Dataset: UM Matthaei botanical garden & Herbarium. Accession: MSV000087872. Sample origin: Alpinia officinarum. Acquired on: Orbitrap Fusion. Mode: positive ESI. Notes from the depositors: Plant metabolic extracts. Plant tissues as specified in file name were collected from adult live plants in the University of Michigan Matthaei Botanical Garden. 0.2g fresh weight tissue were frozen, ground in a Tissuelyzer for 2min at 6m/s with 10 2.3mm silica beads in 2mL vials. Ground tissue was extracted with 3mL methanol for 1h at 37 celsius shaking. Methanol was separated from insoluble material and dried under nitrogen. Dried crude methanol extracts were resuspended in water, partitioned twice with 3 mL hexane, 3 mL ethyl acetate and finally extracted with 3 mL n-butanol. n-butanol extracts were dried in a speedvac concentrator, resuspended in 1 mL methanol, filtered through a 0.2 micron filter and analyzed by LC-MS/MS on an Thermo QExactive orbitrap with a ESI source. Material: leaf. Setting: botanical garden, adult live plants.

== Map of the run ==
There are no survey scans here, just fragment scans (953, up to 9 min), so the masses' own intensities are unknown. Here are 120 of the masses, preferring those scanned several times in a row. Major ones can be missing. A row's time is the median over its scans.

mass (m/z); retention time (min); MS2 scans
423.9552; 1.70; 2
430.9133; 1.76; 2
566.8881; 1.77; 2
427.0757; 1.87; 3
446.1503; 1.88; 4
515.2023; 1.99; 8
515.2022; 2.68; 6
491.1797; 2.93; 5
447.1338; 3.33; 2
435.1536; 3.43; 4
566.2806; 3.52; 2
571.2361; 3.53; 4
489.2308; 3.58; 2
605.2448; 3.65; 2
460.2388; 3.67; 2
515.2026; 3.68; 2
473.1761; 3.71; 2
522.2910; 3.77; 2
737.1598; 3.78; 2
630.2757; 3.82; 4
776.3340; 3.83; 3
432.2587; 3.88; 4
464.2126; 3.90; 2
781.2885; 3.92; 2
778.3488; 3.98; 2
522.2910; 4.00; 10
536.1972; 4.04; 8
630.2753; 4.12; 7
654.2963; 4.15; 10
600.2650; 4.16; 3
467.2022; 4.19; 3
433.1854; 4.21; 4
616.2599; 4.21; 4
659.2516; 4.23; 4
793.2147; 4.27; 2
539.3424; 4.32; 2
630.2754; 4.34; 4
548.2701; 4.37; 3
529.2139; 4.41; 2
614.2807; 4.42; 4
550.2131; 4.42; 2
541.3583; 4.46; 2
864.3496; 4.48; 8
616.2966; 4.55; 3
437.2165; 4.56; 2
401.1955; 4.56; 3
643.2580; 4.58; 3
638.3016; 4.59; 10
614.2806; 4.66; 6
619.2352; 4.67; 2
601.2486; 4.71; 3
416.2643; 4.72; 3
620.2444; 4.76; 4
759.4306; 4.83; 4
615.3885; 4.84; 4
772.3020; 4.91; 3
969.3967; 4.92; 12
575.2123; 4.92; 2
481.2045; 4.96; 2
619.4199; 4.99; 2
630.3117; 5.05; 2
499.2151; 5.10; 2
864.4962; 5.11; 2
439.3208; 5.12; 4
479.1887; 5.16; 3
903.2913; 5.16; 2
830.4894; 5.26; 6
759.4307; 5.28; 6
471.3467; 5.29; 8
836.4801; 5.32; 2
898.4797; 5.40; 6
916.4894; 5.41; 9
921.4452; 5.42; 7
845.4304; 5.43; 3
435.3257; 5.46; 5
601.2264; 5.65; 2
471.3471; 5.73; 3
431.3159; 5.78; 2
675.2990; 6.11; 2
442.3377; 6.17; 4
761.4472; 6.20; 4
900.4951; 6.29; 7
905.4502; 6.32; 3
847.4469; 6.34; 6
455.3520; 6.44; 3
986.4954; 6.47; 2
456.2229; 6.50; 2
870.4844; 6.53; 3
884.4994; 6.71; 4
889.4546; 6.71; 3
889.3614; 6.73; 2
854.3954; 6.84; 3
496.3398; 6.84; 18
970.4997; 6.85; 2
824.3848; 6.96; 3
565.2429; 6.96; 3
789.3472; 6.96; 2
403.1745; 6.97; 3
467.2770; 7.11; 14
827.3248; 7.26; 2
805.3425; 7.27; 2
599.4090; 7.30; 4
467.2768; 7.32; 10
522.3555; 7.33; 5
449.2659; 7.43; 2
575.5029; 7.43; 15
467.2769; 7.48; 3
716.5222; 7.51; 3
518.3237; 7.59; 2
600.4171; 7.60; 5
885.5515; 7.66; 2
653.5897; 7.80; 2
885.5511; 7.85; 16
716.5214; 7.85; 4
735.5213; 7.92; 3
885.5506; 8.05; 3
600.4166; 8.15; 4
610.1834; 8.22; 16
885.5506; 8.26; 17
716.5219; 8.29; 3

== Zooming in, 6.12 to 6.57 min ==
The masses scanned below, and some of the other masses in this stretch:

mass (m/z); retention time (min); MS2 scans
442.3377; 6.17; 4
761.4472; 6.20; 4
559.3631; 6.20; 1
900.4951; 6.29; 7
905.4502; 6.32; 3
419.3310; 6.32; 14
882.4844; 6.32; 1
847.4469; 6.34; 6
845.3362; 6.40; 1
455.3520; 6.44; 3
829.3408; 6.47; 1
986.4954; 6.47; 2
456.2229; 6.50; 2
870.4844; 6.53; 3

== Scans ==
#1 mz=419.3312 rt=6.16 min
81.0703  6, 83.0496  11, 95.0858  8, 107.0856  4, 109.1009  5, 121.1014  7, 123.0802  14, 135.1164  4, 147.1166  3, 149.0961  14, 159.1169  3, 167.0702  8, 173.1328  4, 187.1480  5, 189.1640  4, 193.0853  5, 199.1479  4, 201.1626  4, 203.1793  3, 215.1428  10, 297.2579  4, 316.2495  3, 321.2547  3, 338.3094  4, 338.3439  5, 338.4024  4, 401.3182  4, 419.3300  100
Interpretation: The ion is C30H43O+.
Fragment ions: 419.3300 C30H43O+ (precursor); 297.2579 C22H33+ loss of C8H10O; 215.1428 C15H19O+; 203.1793 C15H23+; 199.1479 C15H19+; 189.1640 C14H21+; 187.1480 C14H19+; 173.1328 C13H17+; 159.1169 C12H15+; 149.0961 C10H13O+; 147.1166 C11H15+; 135.1164 C10H15+; 123.0802 C8H11O+; 121.1014 C9H13+; 109.1009 C8H13+; 107.0856 C8H11+; 95.0858 C7H11+; 83.0496 C5H7O+; 81.0703 C6H9+

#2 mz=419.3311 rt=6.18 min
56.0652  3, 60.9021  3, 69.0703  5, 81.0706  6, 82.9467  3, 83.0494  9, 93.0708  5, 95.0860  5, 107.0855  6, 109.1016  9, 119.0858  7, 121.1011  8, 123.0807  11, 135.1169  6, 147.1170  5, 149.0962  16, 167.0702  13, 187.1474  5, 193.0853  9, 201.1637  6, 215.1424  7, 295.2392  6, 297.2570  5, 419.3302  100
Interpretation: The ion is C30H43O+.
Fragment ions: 419.3302 C30H43O+ (precursor); 297.2570 C22H33+ loss of C8H10O; 215.1424 C15H19O+; 201.1637 C15H21+; 187.1474 C14H19+; 149.0962 C10H13O+; 147.1170 C11H15+; 135.1169 C10H15+; 123.0807 C8H11O+; 121.1011 C9H13+; 119.0858 C9H11+; 109.1016 C8H13+; 107.0855 C8H11+; 95.0860 C7H11+; 93.0708 C7H9+; 83.0494 C5H7O+; 81.0706 C6H9+; 69.0703 C5H9+

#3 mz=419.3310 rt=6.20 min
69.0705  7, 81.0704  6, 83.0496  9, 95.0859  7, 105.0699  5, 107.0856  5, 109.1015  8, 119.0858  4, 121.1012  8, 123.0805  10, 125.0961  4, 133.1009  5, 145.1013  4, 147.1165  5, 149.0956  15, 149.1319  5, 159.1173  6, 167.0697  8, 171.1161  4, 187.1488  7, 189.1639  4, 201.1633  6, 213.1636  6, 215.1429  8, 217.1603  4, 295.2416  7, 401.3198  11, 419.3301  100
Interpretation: The ion is C30H43O+.
Fragment ions: 419.3301 C30H43O+ (precursor); 401.3198 C30H41+ loss of H2O; 295.2416 C22H31+ loss of C8H12O; 215.1429 C15H19O+; 213.1636 C16H21+; 201.1633 C15H21+; 189.1639 C14H21+; 187.1488 C14H19+; 159.1173 C12H15+; 149.1319 C11H17+; 149.0956 C10H13O+; 147.1165 C11H15+; 145.1013 C11H13+; 133.1009 C10H13+; 125.0961 C8H13O+; 123.0805 C8H11O+; 121.1012 C9H13+; 119.0858 C9H11+; 109.1015 C8H13+; 107.0856 C8H11+; 105.0699 C8H9+; 95.0859 C7H11+; 83.0496 C5H7O+; 81.0704 C6H9+; 69.0705 C5H9+

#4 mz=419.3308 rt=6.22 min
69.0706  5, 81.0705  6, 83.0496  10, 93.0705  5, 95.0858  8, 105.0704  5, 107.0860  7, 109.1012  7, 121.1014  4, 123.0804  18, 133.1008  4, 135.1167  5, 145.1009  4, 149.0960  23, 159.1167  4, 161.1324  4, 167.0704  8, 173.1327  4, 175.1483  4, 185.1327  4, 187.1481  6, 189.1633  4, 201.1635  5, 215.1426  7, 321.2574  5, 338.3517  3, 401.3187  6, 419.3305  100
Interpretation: The ion is C30H43O+. Possibly formed in the source.
Fragment ions: 419.3305 C30H43O+ (precursor); 321.2574 C24H33+ loss of C6H10O; 215.1426 C15H19O+; 201.1635 C15H21+; 189.1633 C14H21+; 187.1481 C14H19+; 185.1327 C14H17+; 175.1483 C13H19+; 173.1327 C13H17+; 161.1324 C12H17+; 159.1167 C12H15+; 149.0960 C10H13O+; 145.1009 C11H13+; 135.1167 C10H15+; 133.1008 C10H13+; 123.0804 C8H11O+; 121.1014 C9H13+; 109.1012 C8H13+; 107.0860 C8H11+; 105.0704 C8H9+; 95.0858 C7H11+; 93.0705 C7H9+; 83.0496 C5H7O+; 81.0705 C6H9+; 69.0706 C5H9+

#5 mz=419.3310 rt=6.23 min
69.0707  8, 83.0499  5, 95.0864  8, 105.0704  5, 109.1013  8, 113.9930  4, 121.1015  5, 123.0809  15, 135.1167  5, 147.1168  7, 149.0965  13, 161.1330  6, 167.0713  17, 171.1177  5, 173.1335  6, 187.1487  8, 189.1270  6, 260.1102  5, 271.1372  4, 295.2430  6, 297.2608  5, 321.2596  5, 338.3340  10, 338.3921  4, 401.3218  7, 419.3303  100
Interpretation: The ion is C30H43O+. Possibly formed in the source.
Fragment ions: 419.3303 C30H43O+ (precursor); 401.3218 C30H41+ loss of H2O; 321.2596 C24H33+ loss of C6H10O; 295.2430 C22H31+ loss of C8H12O; 189.1270 C13H17O+; 187.1487 C14H19+; 173.1335 C13H17+; 171.1177 C13H15+; 161.1330 C12H17+; 149.0965 C10H13O+; 147.1168 C11H15+; 135.1167 C10H15+; 123.0809 C8H11O+; 121.1015 C9H13+; 109.1013 C8H13+; 105.0704 C8H9+; 95.0864 C7H11+; 83.0499 C5H7O+; 69.0707 C5H9+

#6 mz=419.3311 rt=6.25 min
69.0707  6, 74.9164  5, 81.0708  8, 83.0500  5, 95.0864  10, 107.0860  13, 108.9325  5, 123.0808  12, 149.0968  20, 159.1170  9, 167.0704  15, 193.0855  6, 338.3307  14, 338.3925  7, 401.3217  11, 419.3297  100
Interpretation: The ion is C30H43O+. A better scan would help confirm this.
Fragment ions: 419.3297 C30H43O+ (precursor); 401.3217 C30H41+ loss of H2O; 159.1170 C12H15+; 149.0968 C10H13O+; 123.0808 C8H11O+; 107.0860 C8H11+; 95.0864 C7H11+; 83.0500 C5H7O+; 81.0708 C6H9+; 69.0707 C5H9+

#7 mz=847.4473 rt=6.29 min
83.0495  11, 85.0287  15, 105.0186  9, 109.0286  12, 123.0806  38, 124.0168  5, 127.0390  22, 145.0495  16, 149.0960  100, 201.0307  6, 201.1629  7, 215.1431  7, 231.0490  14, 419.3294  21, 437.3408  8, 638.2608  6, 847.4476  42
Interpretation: Tentative composition C41H68NO17+. The selected precursor is its M+1 isotope peak.

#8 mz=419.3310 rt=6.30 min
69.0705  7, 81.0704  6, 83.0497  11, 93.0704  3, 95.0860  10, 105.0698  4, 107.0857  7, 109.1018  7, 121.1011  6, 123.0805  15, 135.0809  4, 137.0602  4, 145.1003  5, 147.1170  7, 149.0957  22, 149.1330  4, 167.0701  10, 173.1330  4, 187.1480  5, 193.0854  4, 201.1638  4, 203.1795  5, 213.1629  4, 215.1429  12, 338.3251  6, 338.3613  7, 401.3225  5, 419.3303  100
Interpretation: The ion is C30H43O+.
Fragment ions: 419.3303 C30H43O+ (precursor); 401.3225 C30H41+ loss of H2O; 215.1429 C15H19O+; 203.1795 C15H23+; 201.1638 C15H21+; 187.1480 C14H19+; 173.1330 C13H17+; 149.1330 C11H17+; 149.0957 C10H13O+; 147.1170 C11H15+; 135.0809 C9H11O+; 123.0805 C8H11O+; 121.1011 C9H13+; 109.1018 C8H13+; 107.0857 C8H11+; 105.0698 C8H9+; 95.0860 C7H11+; 93.0704 C7H9+; 83.0497 C5H7O+; 81.0704 C6H9+; 69.0705 C5H9+

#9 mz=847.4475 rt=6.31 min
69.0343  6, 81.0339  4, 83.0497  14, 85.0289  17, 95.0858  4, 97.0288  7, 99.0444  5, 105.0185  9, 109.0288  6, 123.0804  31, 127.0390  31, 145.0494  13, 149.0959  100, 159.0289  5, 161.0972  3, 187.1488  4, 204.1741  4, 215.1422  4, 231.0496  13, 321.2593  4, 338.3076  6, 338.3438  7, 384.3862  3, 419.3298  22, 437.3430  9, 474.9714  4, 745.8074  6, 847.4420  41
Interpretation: Low-mass fragments fit 109.0288 C6H5O2+, 105.0185 C3H5O4+, 99.0444 C5H7O2+, 97.0288 C5H5O2+, 85.0289 C4H5O2+, 83.0497 C5H7O+, 69.0343 C4H5O+. Formula: undetermined. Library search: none.

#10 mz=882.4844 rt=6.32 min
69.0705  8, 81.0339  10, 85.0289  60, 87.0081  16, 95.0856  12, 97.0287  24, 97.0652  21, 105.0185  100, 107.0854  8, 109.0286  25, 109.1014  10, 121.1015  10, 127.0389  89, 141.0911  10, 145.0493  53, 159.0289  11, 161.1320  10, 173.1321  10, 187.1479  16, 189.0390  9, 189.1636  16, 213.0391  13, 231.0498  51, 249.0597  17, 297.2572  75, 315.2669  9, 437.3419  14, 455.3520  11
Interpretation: Likely formula C45H68O16 ([M+NH4]+, ion C45H72NO16+).
Fragment ions: 455.3520 C30H47O3+; 437.3419 C30H45O2+; 297.2572 C22H33+; 249.0597 C9H13O8+; 231.0498 C9H11O7+; 213.0391 C9H9O6+; 189.1636 C14H21+; 189.0390 C7H9O6+; 187.1479 C14H19+; 173.1321 C13H17+; 161.1320 C12H17+; 159.0289 C6H7O5+; 145.0493 C6H9O4+; 141.0911 C8H13O2+; 127.0389 C6H7O3+; 121.1015 C9H13+; 109.1014 C8H13+; 109.0286 C6H5O2+; 107.0854 C8H11+; 105.0185 C3H5O4+; 97.0652 C6H9O+; 97.0287 C5H5O2+; 95.0856 C7H11+; 87.0081 C3H3O3+; 85.0289 C4H5O2+; 81.0339 C5H5O+; 69.0705 C5H9+

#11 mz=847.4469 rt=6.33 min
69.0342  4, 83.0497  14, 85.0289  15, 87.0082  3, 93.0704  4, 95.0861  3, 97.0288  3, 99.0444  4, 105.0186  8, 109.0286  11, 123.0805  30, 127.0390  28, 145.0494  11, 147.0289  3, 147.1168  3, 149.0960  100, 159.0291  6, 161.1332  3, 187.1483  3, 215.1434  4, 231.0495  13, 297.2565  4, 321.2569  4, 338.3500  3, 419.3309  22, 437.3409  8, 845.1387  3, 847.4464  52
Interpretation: Tentative composition C43H68NaO15+. This ion alone may not settle the call.
Fragment ions: 847.4464 C43H68NaO15+ (precursor); 231.0495 C9H11O7+; 159.0291 C6H7O5+; 149.0960 C10H13O+; 145.0494 C6H9O4+; 127.0390 C6H7O3+; 123.0805 C8H11O+; 109.0286 C6H5O2+; 105.0186 C3H5O4+; 99.0444 C5H7O2+; 93.0704 C7H9+; 85.0289 C4H5O2+; 83.0497 C5H7O+; 69.0342 C4H5O+

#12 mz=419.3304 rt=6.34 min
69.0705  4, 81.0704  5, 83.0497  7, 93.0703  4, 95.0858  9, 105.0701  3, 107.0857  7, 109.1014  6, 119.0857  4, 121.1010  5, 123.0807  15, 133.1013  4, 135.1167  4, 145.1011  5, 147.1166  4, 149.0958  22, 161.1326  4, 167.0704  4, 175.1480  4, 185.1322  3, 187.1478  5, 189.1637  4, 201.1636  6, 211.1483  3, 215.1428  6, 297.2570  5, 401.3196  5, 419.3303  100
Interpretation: The ion is C30H43O+.
Fragment ions: 419.3303 C30H43O+ (precursor); 401.3196 C30H41+ loss of H2O; 297.2570 C22H33+ loss of C8H10O; 215.1428 C15H19O+; 211.1483 C16H19+; 201.1636 C15H21+; 189.1637 C14H21+; 187.1478 C14H19+; 185.1322 C14H17+; 175.1480 C13H19+; 161.1326 C12H17+; 149.0958 C10H13O+; 147.1166 C11H15+; 145.1011 C11H13+; 135.1167 C10H15+; 133.1013 C10H13+; 123.0807 C8H11O+; 121.1010 C9H13+; 119.0857 C9H11+; 109.1014 C8H13+; 107.0857 C8H11+; 105.0701 C8H9+; 95.0858 C7H11+; 93.0703 C7H9+; 83.0497 C5H7O+; 81.0704 C6H9+; 69.0705 C5H9+

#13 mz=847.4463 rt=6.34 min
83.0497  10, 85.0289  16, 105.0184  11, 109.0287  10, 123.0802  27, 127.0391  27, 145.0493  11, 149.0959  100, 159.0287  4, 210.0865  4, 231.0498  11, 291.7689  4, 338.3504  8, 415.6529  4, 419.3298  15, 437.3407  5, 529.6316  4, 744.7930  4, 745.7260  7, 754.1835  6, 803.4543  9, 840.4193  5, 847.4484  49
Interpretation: Tentative composition C43H68NaO15+. This ion alone may not settle the call.
Fragment ions: 847.4484 C43H68NaO15+ (precursor); 803.4543 C42H68NaO13+ loss of CO2; 231.0498 C9H11O7+; 159.0287 C6H7O5+; 149.0959 C10H13O+; 145.0493 C6H9O4+; 127.0391 C6H7O3+; 123.0802 C8H11O+; 109.0287 C6H5O2+; 105.0184 C3H5O4+; 85.0289 C4H5O2+; 83.0497 C5H7O+

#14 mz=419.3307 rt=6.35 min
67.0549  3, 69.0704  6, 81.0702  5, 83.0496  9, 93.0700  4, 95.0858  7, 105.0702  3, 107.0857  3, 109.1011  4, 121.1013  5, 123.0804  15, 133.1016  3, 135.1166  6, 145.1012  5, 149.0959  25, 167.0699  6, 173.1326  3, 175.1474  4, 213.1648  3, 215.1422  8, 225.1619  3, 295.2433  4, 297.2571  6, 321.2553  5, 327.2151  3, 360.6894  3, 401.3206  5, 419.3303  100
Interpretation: The ion is C30H43O+. Possibly formed in the source.
Fragment ions: 419.3303 C30H43O+ (precursor); 401.3206 C30H41+ loss of H2O; 297.2571 C22H33+ loss of C8H10O; 295.2433 C22H31+ loss of C8H12O; 213.1648 C16H21+; 173.1326 C13H17+; 149.0959 C10H13O+; 145.1012 C11H13+; 135.1166 C10H15+; 133.1016 C10H13+; 123.0804 C8H11O+; 121.1013 C9H13+; 109.1011 C8H13+; 107.0857 C8H11+; 105.0702 C8H9+; 95.0858 C7H11+; 93.0700 C7H9+; 83.0496 C5H7O+; 81.0702 C6H9+; 69.0704 C5H9+; 67.0549 C5H7+

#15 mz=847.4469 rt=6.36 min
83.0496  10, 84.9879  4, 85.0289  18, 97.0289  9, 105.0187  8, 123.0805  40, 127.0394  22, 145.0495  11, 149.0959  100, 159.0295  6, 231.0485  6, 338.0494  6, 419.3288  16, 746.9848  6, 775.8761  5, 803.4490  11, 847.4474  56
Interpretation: Tentative composition C43H68NaO15+. This ion alone may not settle the call.
Fragment ions: 847.4474 C43H68NaO15+ (precursor); 419.3288 C28H44NaO+; 231.0485 C7H12NaO7+; 159.0295 C6H7O5+; 149.0959 C10H13O+; 145.0495 C6H9O4+; 127.0394 C6H7O3+; 123.0805 C8H11O+; 105.0187 C3H5O4+; 97.0289 C5H5O2+; 85.0289 C4H5O2+; 83.0496 C5H7O+

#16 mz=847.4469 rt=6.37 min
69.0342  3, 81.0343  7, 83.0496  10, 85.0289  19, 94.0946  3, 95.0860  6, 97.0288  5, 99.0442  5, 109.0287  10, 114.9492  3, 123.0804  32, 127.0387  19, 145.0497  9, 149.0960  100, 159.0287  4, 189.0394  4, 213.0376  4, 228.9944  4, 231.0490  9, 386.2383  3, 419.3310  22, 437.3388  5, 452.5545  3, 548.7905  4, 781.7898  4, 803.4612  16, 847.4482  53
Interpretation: Tentative composition C43H68NaO15+. This ion alone may not settle the call.
Fragment ions: 847.4482 C43H68NaO15+ (precursor); 437.3388 C28H46NaO2+; 231.0490 C7H12NaO7+; 149.0960 C10H13O+; 145.0497 C6H9O4+; 127.0387 C6H7O3+; 123.0804 C8H11O+; 109.0287 C6H5O2+; 99.0442 C5H7O2+; 97.0288 C5H5O2+; 95.0860 C7H11+; 85.0289 C4H5O2+; 83.0496 C5H7O+; 81.0343 C5H5O+

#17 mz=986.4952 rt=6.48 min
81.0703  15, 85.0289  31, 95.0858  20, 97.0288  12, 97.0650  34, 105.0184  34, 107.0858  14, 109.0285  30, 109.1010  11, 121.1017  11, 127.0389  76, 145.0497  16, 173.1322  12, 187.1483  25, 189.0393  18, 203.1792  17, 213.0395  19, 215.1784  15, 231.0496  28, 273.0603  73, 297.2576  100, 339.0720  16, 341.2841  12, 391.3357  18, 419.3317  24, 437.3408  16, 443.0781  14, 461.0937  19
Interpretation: Likely formula C48H72O20 ([M+NH4]+, ion C48H76NO20+).
Fragment ions: 461.0937 C18H21O14+; 443.0781 C25H15O8+; 437.3408 C30H45O2+; 419.3317 C30H43O+; 391.3357 C29H43+; 341.2841 C24H37O+; 339.0720 C15H15O9+; 297.2576 C22H33+; 273.0603 C11H13O8+; 231.0496 C9H11O7+; 213.0395 C9H9O6+; 203.1792 C15H23+; 189.0393 C7H9O6+; 187.1483 C14H19+; 173.1322 C13H17+; 145.0497 C6H9O4+; 127.0389 C6H7O3+; 121.1017 C9H13+; 109.1010 C8H13+; 109.0285 C6H5O2+; 107.0858 C8H11+; 105.0184 C3H5O4+; 97.0650 C6H9O+; 97.0288 C5H5O2+; 95.0858 C7H11+; 85.0289 C4H5O2+; 81.0703 C6H9+

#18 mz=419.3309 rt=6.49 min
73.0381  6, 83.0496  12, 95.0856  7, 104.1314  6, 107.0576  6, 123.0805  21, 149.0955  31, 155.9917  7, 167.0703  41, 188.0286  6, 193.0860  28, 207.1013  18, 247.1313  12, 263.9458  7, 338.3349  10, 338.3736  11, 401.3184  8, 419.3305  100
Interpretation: The ion is C30H43O+. A better scan would help confirm this.

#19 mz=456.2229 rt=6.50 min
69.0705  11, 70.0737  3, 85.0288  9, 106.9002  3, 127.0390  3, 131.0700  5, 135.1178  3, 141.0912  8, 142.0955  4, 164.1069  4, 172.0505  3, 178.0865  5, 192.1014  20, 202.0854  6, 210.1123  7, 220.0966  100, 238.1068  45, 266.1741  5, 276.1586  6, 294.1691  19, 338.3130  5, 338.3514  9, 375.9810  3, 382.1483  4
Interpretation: Precursor loses C6H10O5 to 294.1691. Tentative formulas, best first: C22H34NO9+ 0.76. The first would be C22H30O9 as [M+NH4]+. Under C22H34NO9+: fragments: 382.1483 C18H24NO8+, 294.1691 C16H24NO4+, 276.1586 C16H22NO3+, 266.1741 C15H24NO3+, 238.1068 C12H16NO4+, 220.0966 C12H14NO3+, 210.1123 C11H16NO3+, 192.1014 C11H14NO2+, 178.0865 C10H12NO2+, 141.0912 C8H13O2+, 131.0700 C6H11O3+, 85.0288 C4H5O2+, 69.0705 C5H9+. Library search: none.

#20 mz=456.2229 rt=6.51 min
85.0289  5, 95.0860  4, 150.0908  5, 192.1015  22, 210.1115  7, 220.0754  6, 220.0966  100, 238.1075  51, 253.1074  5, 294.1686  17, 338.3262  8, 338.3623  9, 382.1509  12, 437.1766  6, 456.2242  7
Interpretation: Tentative formulas, best first: C22H34NO9+ 0.73. The first would be C22H30O9 as [M+NH4]+. Under C22H34NO9+: assigned ions: 382.1509 C18H24NO8+, 253.1074 C13H17O5+, 238.1075 C12H16NO4+, 220.0966 C12H14NO3+, 220.0754 C15H10NO+, 192.1015 C11H14NO2+, 150.0908 C9H12NO+, 95.0860 C7H11+, 85.0289 C4H5O2+. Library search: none.

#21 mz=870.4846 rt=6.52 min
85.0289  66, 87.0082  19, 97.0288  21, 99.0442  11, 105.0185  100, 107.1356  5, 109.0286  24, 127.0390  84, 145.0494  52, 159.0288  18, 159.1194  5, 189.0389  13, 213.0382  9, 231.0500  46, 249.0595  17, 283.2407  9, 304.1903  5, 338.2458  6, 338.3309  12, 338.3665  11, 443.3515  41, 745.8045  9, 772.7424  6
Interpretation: Likely formula C44H68O16 ([M+NH4]+, ion C44H72NO16+).
Fragment ions: 443.3515 C29H47O3+; 304.1903 C18H26NO3+; 231.0500 C9H11O7+; 189.0389 C7H9O6+; 159.0288 C6H7O5+; 145.0494 C6H9O4+; 127.0390 C6H7O3+; 109.0286 C6H5O2+; 105.0185 C3H5O4+; 99.0442 C5H7O2+; 97.0288 C5H5O2+; 87.0082 C3H3O3+; 85.0289 C4H5O2+

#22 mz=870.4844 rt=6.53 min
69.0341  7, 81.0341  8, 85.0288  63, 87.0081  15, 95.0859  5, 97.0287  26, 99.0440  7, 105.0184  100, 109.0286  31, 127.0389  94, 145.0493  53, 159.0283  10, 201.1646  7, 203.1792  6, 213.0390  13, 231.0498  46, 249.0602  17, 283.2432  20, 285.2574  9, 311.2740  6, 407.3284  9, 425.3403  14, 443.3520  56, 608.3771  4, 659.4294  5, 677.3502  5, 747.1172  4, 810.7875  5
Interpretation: Likely formula C44H68O16 ([M+NH4]+, ion C44H72NO16+).
Fragment ions: 659.4294 C42H59O6+; 443.3520 C29H47O3+; 425.3403 C29H45O2+; 311.2740 C23H35+; 285.2574 C21H33+; 283.2432 C21H31+; 249.0602 C9H13O8+; 231.0498 C9H11O7+; 213.0390 C9H9O6+; 203.1792 C15H23+; 201.1646 C15H21+; 159.0283 C6H7O5+; 145.0493 C6H9O4+; 127.0389 C6H7O3+; 109.0286 C6H5O2+; 105.0184 C3H5O4+; 99.0440 C5H7O2+; 97.0287 C5H5O2+; 95.0859 C7H11+; 87.0081 C3H3O3+; 85.0288 C4H5O2+; 81.0341 C5H5O+; 69.0341 C4H5O+

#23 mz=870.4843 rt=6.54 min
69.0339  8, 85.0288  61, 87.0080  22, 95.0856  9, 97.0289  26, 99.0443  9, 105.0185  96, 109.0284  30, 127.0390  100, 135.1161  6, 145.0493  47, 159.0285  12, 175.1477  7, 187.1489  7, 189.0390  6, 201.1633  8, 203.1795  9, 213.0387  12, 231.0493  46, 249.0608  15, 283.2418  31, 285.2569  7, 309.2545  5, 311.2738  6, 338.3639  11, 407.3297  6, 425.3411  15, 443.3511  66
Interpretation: Likely formula C44H68O16 ([M+NH4]+, ion C44H72NO16+).
Fragment ions: 443.3511 C29H47O3+; 425.3411 C29H45O2+; 407.3297 C29H43O+; 311.2738 C23H35+; 285.2569 C21H33+; 283.2418 C21H31+; 249.0608 C9H13O8+; 231.0493 C9H11O7+; 213.0387 C9H9O6+; 203.1795 C15H23+; 201.1633 C15H21+; 189.0390 C7H9O6+; 187.1489 C14H19+; 175.1477 C13H19+; 159.0285 C6H7O5+; 145.0493 C6H9O4+; 135.1161 C10H15+; 127.0390 C6H7O3+; 109.0284 C6H5O2+; 105.0185 C3H5O4+; 99.0443 C5H7O2+; 97.0289 C5H5O2+; 95.0856 C7H11+; 87.0080 C3H3O3+; 85.0288 C4H5O2+; 69.0339 C4H5O+

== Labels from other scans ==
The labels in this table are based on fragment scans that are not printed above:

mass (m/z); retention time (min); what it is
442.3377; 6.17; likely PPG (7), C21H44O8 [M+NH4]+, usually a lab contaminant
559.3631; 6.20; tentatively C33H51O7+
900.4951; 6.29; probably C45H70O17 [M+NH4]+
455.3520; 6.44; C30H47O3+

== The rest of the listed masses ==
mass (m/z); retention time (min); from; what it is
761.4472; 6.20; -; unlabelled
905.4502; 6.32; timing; probably [M+Na]+ of the molecule that gives 900.4951 (C45H70O17)
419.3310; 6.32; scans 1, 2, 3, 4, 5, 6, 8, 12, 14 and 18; C30H43O+
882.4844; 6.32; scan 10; probably C45H68O16 [M+NH4]+
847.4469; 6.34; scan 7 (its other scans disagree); perhaps an isotope peak of C41H68NO17+
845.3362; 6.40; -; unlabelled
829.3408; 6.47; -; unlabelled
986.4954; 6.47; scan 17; probably C48H72O20 [M+NH4]+
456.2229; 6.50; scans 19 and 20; unlabelled
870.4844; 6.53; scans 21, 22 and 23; probably C44H68O16 [M+NH4]+

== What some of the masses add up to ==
- At 6.29 min, 2 masses probably come from one molecule, C45H70O17: 900.4951 [M+NH4]+ and 905.4502 [M+Na]+.